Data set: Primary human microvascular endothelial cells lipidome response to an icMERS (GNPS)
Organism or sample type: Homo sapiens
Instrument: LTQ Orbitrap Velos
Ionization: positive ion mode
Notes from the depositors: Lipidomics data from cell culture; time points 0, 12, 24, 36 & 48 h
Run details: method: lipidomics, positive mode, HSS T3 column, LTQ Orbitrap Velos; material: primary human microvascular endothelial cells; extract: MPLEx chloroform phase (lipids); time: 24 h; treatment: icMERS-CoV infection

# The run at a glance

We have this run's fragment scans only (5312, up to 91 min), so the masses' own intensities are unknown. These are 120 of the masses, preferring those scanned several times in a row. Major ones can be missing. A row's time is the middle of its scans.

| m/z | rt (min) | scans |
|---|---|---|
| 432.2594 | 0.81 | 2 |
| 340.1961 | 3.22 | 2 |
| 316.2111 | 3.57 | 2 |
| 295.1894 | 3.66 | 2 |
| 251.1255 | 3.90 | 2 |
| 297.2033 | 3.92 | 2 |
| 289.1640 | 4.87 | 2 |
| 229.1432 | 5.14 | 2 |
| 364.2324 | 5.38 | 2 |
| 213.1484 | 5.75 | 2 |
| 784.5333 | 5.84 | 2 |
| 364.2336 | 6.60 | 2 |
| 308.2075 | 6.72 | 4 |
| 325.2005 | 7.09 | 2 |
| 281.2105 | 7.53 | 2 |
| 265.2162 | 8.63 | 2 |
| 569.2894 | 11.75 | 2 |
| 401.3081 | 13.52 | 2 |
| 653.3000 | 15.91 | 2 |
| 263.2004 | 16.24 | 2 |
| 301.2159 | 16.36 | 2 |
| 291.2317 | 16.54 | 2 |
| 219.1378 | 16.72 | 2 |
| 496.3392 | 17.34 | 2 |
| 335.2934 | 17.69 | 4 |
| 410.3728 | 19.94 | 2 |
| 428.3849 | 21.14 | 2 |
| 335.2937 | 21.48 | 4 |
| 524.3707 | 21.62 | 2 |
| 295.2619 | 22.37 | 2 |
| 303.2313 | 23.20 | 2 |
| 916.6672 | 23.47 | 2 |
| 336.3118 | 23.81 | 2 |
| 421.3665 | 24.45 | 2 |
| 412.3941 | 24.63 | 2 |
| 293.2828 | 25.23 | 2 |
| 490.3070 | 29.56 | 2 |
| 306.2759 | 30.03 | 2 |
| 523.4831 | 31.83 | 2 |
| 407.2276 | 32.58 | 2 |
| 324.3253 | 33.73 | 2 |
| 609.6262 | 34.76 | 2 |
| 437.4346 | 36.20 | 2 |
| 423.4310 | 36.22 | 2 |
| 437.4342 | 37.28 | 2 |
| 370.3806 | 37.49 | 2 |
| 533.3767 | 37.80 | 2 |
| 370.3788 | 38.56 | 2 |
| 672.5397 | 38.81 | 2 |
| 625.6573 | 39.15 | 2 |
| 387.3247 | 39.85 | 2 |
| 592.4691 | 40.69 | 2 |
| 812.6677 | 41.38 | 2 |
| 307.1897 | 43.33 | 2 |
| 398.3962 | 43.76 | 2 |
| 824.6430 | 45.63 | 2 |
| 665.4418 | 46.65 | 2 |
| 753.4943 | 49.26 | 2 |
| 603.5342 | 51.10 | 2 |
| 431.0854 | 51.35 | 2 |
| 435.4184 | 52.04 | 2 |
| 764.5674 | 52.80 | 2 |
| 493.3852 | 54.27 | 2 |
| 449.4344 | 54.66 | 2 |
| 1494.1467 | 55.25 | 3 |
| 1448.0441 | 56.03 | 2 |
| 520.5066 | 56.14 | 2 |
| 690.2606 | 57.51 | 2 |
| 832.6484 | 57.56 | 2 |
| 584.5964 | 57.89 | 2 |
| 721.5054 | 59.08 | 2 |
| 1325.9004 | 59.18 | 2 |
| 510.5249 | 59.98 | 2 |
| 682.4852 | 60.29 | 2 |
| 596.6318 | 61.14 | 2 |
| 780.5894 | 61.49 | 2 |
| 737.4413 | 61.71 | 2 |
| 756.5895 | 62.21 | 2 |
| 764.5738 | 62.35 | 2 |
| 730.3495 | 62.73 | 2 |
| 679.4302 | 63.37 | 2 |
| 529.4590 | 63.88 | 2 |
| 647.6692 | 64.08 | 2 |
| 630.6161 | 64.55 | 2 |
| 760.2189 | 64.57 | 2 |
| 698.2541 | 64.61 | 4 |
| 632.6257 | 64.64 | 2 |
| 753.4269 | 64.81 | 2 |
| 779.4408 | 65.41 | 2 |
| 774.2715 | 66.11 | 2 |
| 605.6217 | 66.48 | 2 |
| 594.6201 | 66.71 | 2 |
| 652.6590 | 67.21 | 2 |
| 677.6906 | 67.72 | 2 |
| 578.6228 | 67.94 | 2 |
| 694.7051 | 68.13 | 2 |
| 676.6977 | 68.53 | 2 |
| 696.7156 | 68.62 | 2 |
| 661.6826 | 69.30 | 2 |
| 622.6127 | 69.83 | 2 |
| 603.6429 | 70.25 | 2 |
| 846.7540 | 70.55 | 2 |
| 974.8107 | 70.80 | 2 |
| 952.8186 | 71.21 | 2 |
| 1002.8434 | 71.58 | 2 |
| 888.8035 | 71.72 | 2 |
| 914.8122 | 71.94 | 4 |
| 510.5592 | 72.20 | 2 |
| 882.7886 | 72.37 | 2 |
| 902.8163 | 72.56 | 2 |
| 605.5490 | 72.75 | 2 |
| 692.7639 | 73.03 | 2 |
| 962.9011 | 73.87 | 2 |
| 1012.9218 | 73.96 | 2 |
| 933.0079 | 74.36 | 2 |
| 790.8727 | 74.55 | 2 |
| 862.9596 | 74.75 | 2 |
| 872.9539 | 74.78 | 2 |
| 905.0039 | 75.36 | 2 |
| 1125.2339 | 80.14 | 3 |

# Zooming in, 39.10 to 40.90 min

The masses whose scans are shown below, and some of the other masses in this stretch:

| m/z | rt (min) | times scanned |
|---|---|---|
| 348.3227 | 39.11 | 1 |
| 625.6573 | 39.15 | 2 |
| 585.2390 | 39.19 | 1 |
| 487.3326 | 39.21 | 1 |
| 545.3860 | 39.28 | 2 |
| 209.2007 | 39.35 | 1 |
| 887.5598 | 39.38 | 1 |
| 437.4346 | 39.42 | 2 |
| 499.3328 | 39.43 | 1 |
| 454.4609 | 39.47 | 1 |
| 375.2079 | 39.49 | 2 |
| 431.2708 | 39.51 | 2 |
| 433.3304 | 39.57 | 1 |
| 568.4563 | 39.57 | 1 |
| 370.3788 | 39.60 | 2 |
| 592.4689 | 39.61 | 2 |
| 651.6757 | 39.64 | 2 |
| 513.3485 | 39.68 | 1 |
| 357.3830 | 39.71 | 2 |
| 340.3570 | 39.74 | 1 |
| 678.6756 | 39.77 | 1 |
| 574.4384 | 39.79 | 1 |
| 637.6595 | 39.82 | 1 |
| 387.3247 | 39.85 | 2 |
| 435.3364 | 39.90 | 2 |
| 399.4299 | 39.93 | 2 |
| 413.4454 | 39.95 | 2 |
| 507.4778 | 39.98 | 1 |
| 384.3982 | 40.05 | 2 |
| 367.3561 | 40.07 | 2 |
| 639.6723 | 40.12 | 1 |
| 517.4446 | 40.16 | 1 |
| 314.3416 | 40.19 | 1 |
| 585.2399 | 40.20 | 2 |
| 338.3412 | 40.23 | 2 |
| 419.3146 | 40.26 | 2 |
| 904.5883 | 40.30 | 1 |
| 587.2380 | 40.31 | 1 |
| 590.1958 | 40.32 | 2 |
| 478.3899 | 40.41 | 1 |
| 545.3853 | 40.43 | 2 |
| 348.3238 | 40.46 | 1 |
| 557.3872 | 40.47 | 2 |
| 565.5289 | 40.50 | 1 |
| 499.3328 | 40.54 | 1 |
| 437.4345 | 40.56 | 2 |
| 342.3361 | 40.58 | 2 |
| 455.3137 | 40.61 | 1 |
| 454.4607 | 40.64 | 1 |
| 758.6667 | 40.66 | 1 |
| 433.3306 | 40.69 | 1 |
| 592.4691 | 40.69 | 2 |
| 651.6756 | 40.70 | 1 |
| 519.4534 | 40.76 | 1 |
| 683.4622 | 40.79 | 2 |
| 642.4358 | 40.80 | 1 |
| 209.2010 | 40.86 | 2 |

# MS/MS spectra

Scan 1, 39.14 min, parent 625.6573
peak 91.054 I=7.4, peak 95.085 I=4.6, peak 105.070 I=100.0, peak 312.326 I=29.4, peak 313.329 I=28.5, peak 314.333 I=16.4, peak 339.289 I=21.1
Fragments with one fitting formula: 105.070 C8H9+, 91.054 C7H7+.

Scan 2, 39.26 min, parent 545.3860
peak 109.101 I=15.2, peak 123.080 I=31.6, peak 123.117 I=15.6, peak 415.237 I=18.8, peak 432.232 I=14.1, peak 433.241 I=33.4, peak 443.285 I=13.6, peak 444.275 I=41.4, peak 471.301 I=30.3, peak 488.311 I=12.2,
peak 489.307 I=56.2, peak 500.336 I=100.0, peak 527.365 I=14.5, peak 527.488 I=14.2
Fragments with one fitting formula: 123.117 C9H15+, 109.101 C8H13+.

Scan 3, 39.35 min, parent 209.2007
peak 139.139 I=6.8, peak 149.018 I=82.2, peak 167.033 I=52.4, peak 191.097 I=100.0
Ion formula C13H25N2+; adduct and structure open. This scan alone may not settle the call. Much of the strong signal is not assigned to this ion.

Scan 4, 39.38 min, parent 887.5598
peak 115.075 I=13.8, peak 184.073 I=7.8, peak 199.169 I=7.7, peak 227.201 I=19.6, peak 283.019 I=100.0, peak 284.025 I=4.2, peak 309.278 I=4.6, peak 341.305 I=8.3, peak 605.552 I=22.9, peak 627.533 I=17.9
Likely formula C45H85O13P ([M+Na]+, ion C45H85NaO13P+). This scan alone may not settle the call.
Annotated peaks:
605.552 C39H73O4+
341.305 C21H41O3+
283.019 C6H13NaO9P+
227.201 C14H27O2+
199.169 C12H23O2+
115.075 C6H11O2+

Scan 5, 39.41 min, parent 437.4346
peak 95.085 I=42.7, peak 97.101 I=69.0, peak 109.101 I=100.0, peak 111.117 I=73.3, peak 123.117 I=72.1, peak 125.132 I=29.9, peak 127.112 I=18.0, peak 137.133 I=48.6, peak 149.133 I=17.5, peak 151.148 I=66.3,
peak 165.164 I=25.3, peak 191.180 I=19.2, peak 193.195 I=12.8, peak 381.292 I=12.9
Likely formula C29H56O2 ([M+H]+, ion C29H57O2+).
Annotated peaks:
193.195 C14H25+
191.180 C14H23+
165.164 C12H21+
151.148 C11H19+
149.133 C11H17+
137.133 C10H17+
127.112 C8H15O+
125.132 C9H17+
123.117 C9H15+
111.117 C8H15+
109.101 C8H13+
97.101 C7H13+
95.085 C7H11+

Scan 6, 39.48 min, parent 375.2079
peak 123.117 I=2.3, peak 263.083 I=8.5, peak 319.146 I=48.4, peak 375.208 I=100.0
Losses from the precursor: C4H8 to 319.146. Formula candidates: C23H32ClO2+ 0.29.

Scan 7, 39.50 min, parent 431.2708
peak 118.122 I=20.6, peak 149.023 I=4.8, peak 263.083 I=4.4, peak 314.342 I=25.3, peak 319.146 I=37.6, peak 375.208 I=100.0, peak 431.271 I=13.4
Losses from the precursor: C4H8 to 375.208. Fragments with one fitting formula: 118.122 C6H16NO+.

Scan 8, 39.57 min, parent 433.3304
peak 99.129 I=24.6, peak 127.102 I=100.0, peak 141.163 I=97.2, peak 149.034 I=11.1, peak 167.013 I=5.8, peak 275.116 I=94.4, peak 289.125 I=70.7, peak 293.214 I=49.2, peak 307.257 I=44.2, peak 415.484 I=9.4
Ion formula C27H45O4+; adduct and structure open. This scan alone may not settle the call. Much of the strong signal is not assigned to this ion.

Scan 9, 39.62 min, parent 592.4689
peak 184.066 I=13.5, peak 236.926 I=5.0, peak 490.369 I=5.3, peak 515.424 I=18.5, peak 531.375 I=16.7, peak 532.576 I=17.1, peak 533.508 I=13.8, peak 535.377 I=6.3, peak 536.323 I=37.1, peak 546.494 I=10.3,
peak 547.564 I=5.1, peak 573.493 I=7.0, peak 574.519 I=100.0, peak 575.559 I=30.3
Ion formula C32H67NO6P+; adduct and structure open. This scan alone may not settle the call. Much of the strong signal is not assigned to this ion.

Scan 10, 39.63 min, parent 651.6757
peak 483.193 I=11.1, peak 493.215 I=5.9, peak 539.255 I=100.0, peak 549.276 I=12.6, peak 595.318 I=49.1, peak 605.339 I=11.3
Ion formula C42H87N2O2+; adduct and structure open. This scan alone may not settle the call. Much of the strong signal is not assigned to this ion.

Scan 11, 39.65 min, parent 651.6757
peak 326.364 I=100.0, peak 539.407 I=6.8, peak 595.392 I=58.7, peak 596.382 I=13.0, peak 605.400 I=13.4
Ion formula C42H87N2O2+; adduct and structure open. This scan alone may not settle the call.

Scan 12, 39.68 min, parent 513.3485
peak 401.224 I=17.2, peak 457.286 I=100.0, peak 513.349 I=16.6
Ion formula probably C32H50O3P+.
Ranked candidates for C32H49O3P [M+H]+:
CC(C)COp1oc2c(C(C)(C)C)cc(C(C)(C)C)cc2c2cc(C(C)(C)C)cc(C(C)(C)C)c2o1 (0.12)
CCCCOp1oc2c(C(C)(C)C)cc(C(C)(C)C)cc2c2cc(C(C)(C)C)cc(C(C)(C)C)c2o1 (in silico) (0.08)
CC(C)COp1oc2c(CC(C)C)cc(CC(C)C)cc2c2cc(CC(C)C)cc(CC(C)C)c2o1 (0.04)
something else (0.76)
Annotated peaks:
513.349 precursor
457.286 C28H42O3P+ loss of C4H8
401.224 C24H34O3P+

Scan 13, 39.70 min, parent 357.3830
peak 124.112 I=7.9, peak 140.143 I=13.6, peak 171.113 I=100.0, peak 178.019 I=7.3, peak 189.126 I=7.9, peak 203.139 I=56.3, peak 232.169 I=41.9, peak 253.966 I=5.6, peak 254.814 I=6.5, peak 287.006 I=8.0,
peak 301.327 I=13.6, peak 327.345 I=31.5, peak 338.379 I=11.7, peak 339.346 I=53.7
Fragments with one fitting formula: 140.143 C9H18N+, 124.112 C8H14N+.

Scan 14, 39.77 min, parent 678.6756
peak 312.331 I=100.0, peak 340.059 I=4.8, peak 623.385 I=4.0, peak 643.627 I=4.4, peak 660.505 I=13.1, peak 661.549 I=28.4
Ion formula probably C44H88NO3+. Much of the strong signal is not assigned to this ion.

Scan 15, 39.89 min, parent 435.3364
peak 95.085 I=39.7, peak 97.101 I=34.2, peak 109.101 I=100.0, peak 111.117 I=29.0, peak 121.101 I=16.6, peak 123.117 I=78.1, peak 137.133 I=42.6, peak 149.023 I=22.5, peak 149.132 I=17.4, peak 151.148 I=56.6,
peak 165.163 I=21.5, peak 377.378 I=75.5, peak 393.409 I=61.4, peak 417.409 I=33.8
Fragments with one fitting formula: 165.163 C12H21+, 151.148 C11H19+, 149.132 C11H17+, 137.133 C10H17+, 123.117 C9H15+, 121.101 C9H13+, 111.117 C8H15+, 109.101 C8H13+, 97.101 C7H13+, 95.085 C7H11+.

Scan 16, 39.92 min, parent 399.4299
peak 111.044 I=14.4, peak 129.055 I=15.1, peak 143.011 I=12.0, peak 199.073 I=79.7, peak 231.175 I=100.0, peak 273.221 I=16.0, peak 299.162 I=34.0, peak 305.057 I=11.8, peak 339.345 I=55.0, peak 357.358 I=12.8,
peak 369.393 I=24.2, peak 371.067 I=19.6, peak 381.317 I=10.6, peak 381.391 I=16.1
Fragments with one fitting formula: 129.055 C6H9O3+, 111.044 C6H7O2+.

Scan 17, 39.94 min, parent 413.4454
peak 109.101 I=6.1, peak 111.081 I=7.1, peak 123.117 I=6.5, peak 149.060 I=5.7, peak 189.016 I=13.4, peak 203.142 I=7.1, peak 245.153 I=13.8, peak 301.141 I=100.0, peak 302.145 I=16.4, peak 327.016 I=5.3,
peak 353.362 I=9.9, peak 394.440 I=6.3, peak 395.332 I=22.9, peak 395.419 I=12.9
Fragments with one fitting formula: 123.117 C9H15+, 111.081 C7H11O+, 109.101 C8H13+.

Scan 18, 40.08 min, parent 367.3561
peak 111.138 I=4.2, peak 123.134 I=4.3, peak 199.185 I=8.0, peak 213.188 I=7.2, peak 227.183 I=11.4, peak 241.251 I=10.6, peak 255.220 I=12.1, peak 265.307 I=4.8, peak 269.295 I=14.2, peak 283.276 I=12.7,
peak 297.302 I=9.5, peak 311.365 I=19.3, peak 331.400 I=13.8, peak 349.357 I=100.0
Ion formula probably C24H47O2+. Much of the strong signal is not assigned to this ion.

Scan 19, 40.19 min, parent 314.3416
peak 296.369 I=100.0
Ion formula probably C20H44NO+.

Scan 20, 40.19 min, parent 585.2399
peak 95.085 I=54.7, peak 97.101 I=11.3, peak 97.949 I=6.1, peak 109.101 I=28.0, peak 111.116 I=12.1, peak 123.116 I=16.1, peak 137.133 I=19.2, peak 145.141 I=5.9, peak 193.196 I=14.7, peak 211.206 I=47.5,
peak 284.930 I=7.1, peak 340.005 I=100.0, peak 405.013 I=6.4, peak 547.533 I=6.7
Fragments with one fitting formula: 137.133 C10H17+, 111.116 C8H15+, 109.101 C8H13+, 97.101 C7H13+, 95.085 C7H11+. Formula candidates: C28H38N2NaO10+ 0.10; C34H37N2O5S+ 0.10.

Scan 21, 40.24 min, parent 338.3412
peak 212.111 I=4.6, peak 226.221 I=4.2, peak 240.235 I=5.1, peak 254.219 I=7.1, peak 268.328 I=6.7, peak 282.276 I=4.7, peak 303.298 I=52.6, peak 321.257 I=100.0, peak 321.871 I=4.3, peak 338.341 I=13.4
Ion formula C22H44NO+; adduct and structure open. This scan alone may not settle the call. Much of the strong signal is not assigned to this ion.

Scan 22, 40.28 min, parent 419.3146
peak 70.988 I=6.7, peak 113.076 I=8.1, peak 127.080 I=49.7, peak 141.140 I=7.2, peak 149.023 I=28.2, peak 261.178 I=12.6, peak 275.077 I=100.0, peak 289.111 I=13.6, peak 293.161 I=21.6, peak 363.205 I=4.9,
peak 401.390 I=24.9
Ion formula probably C26H43O4+. This scan alone may not settle the call. Much of the strong signal is not assigned to this ion.

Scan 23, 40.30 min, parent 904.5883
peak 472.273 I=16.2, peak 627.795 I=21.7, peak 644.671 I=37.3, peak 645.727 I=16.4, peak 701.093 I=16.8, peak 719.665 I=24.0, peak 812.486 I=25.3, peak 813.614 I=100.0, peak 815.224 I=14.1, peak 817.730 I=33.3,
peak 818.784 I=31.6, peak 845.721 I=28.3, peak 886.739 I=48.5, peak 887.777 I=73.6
Ion formula probably C47H87NO13P+. Much of the strong signal is not assigned to this ion.

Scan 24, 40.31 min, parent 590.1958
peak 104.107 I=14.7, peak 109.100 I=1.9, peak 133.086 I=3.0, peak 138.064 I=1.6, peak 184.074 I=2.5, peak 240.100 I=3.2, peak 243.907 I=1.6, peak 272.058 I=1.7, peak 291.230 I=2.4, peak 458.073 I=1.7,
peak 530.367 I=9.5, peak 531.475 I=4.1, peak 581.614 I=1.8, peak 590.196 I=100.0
Fragments with one fitting formula: 133.086 C6H13O3+, 109.100 C8H13+, 104.107 C5H14NO+. Possible markers: 133.086 (polyethylene glycol unit), 104.107 (choline).

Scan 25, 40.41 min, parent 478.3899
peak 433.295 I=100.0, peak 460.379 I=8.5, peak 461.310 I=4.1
Ion formula probably C29H52NO4+. This scan alone may not settle the call. Much of the strong signal is not assigned to this ion.

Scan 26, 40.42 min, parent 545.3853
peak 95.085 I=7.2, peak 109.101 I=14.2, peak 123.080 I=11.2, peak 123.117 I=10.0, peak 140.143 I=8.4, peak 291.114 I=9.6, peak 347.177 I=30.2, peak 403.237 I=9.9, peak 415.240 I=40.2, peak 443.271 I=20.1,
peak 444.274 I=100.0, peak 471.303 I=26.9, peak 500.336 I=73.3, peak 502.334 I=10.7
Fragments with one fitting formula: 140.143 C9H18N+, 123.117 C9H15+, 123.080 C8H11O+, 109.101 C8H13+, 95.085 C7H11+.

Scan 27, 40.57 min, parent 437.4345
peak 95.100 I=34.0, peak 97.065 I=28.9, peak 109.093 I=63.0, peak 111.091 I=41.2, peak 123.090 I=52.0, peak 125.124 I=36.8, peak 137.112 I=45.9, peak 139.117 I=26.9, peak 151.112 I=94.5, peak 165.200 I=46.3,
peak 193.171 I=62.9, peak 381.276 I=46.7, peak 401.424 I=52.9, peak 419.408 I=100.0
Ion formula C29H57O2+; adduct and structure open. This scan alone may not settle the call. Much of the strong signal is not assigned to this ion.

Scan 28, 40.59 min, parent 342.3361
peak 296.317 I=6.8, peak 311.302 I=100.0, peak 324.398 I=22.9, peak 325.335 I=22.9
Ion formula probably C21H44NO2+. Much of the strong signal is not assigned to this ion.

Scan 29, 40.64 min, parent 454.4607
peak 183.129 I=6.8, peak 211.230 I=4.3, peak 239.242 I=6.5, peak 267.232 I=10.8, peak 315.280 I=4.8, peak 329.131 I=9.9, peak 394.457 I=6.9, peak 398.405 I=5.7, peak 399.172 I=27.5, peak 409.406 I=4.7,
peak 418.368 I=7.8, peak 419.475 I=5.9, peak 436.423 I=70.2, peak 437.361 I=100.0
Ion formula probably C29H60NO2+. Much of the strong signal is not assigned to this ion.

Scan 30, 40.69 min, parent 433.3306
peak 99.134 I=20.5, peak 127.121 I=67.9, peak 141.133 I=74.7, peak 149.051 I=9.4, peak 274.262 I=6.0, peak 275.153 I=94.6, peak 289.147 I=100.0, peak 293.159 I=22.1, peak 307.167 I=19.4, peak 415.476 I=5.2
Ion formula probably C27H45O4+. This scan alone may not settle the call. Much of the strong signal is not assigned to this ion.

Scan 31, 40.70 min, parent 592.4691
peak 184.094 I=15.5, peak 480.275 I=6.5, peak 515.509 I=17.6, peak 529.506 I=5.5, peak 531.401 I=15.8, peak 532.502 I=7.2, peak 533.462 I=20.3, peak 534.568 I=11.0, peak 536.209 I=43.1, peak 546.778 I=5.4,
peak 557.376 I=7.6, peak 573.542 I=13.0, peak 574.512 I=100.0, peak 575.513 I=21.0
Ion formula C32H67NO6P+; adduct and structure open. This scan alone may not settle the call. Much of the strong signal is not assigned to this ion.

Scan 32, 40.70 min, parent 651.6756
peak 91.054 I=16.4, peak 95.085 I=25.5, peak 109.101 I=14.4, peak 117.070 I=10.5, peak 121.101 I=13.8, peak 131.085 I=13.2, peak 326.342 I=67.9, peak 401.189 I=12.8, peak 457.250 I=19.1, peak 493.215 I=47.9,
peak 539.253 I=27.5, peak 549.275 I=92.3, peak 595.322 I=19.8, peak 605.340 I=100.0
The ion at 326.342 would be the monomer if this is a proton-bound dimer. Fragments with one fitting formula: 131.085 C10H11+, 121.101 C9H13+, 117.070 C9H9+, 109.101 C8H13+, 95.085 C7H11+, 91.054 C7H7+. Possible markers: 91.054 (benzyl or tropylium).

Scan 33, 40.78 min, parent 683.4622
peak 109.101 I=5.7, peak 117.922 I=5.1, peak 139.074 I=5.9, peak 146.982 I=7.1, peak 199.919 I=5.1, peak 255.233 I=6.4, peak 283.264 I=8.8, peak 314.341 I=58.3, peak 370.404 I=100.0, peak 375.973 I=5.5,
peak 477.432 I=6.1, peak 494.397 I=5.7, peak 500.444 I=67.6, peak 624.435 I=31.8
Fragments with one fitting formula: 109.101 C8H13+. Formula candidates: C40H63N2O7+ 0.15.

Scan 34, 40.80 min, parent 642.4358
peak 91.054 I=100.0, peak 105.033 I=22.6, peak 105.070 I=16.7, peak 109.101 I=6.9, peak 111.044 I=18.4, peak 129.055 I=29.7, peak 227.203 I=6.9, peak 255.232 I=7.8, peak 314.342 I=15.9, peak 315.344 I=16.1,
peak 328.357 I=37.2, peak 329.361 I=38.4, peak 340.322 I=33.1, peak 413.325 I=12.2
Ion formula probably C38H60NO7+.
Annotated peaks:
413.325 C24H45O5+
340.322 C21H42NO2+
328.357 C21H46NO+
314.342 C20H44NO+
255.232 C16H31O2+
129.055 C6H9O3+
111.044 C6H7O2+
109.101 C8H13+
105.070 C8H9+
105.033 C7H5O+
91.054 C7H7+

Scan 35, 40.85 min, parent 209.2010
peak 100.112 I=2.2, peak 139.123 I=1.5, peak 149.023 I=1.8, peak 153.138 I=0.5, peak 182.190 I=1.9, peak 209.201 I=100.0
Likely formula C13H24N2 ([M+H]+, ion C13H25N2+).
Ranked candidates for C13H24N2 [M+H]+:
6,6-dimethyl-1-pentylpiperidine-3-carbonitrile, CCCCCN1CC(C#N)CCC1(C)C (0.07)
6,6-dimethyl-1-(3-methylbutyl)piperidine-3-carbonitrile, CC(C)CCN1CC(C#N)CCC1(C)C (0.03)
something else (0.90)
Annotated peaks:
209.201 precursor
182.190 C12H24N+ loss of HCN
153.138 C9H17N2+ loss of C4H8
139.123 C8H15N2+ loss of C5H10
100.112 C6H14N+

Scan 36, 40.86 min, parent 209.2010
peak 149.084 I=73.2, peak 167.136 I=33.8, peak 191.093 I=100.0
Ion formula C13H25N2+; adduct and structure open. This scan alone may not settle the call. Much of the strong signal is not assigned to this ion.

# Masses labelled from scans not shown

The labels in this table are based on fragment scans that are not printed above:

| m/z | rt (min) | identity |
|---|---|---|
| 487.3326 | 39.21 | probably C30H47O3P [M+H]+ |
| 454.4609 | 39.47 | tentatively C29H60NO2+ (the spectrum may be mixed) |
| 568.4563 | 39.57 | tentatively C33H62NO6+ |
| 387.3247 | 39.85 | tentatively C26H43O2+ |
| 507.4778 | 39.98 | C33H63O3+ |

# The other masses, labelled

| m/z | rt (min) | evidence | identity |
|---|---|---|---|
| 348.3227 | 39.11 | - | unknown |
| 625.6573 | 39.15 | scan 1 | unknown |
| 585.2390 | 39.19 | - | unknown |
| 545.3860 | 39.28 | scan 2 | unknown |
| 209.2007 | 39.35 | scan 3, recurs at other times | probably C13H25N2+ (the spectrum may be mixed) (perhaps background, or a peak's tail) |
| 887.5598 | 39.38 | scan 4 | probably C45H85O13P [M+Na]+ |
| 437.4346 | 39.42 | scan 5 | probably C29H56O2 [M+H]+ |
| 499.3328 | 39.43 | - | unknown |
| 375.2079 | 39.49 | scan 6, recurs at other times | unknown (perhaps background, or a peak's tail) |
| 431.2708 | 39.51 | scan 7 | unknown |
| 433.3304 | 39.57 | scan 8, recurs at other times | probably C27H45O4+ (the spectrum may be mixed) (perhaps background, or a peak's tail) |
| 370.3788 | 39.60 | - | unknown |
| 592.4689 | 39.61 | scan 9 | probably C32H67NO6P+ (the spectrum may be mixed) |
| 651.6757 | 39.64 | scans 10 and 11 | probably C42H87N2O2+ (the spectrum may be mixed) |
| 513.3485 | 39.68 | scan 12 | tentatively C32H50O3P+ |
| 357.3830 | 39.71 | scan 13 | unknown |
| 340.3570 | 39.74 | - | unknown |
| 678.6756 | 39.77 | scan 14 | tentatively C44H88NO3+ (the spectrum may be mixed) |
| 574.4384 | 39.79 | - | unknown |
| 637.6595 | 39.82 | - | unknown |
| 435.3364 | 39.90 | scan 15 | unknown |
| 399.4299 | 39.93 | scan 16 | unknown |
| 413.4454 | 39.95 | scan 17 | unknown |
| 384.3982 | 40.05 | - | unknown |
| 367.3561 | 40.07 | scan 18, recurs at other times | tentatively C24H47O2+ (the spectrum may be mixed) (perhaps background, or a peak's tail) |
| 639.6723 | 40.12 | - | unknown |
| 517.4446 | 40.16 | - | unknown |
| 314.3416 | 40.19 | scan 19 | tentatively C20H44NO+ |
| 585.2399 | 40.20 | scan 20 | unknown |
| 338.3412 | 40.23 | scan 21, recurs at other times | probably C22H44NO+ (the spectrum may be mixed) (perhaps background, or a peak's tail) |
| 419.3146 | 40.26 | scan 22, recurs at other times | tentatively C26H43O4+ (the spectrum may be mixed) (perhaps background, or a peak's tail) |
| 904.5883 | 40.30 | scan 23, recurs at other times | tentatively C47H87NO13P+ (the spectrum may be mixed) (perhaps background, or a peak's tail) |
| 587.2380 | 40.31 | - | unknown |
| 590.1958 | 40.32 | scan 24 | unknown |
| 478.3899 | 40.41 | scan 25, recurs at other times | tentatively C29H52NO4+ (the spectrum may be mixed) (perhaps background, or a peak's tail) |
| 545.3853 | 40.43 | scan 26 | unknown |
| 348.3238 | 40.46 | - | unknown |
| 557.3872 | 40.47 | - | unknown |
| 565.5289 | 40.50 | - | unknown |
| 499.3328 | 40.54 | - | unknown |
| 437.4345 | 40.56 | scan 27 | probably C29H57O2+ (the spectrum may be mixed) |
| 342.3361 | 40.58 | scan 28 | tentatively C21H44NO2+ (the spectrum may be mixed) |
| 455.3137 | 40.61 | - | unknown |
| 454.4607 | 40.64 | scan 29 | tentatively C29H60NO2+ (the spectrum may be mixed) |
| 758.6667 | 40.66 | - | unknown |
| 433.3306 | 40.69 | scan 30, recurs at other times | tentatively C27H45O4+ (the spectrum may be mixed) (perhaps background, or a peak's tail) |
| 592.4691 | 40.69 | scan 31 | probably C32H67NO6P+ (the spectrum may be mixed) |
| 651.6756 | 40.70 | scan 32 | unknown |
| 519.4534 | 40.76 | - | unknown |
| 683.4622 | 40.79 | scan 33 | unknown |
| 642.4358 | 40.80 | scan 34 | tentatively C38H60NO7+ |
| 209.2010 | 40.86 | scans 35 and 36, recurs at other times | probably C13H24N2 [M+H]+ (perhaps background, or a peak's tail) |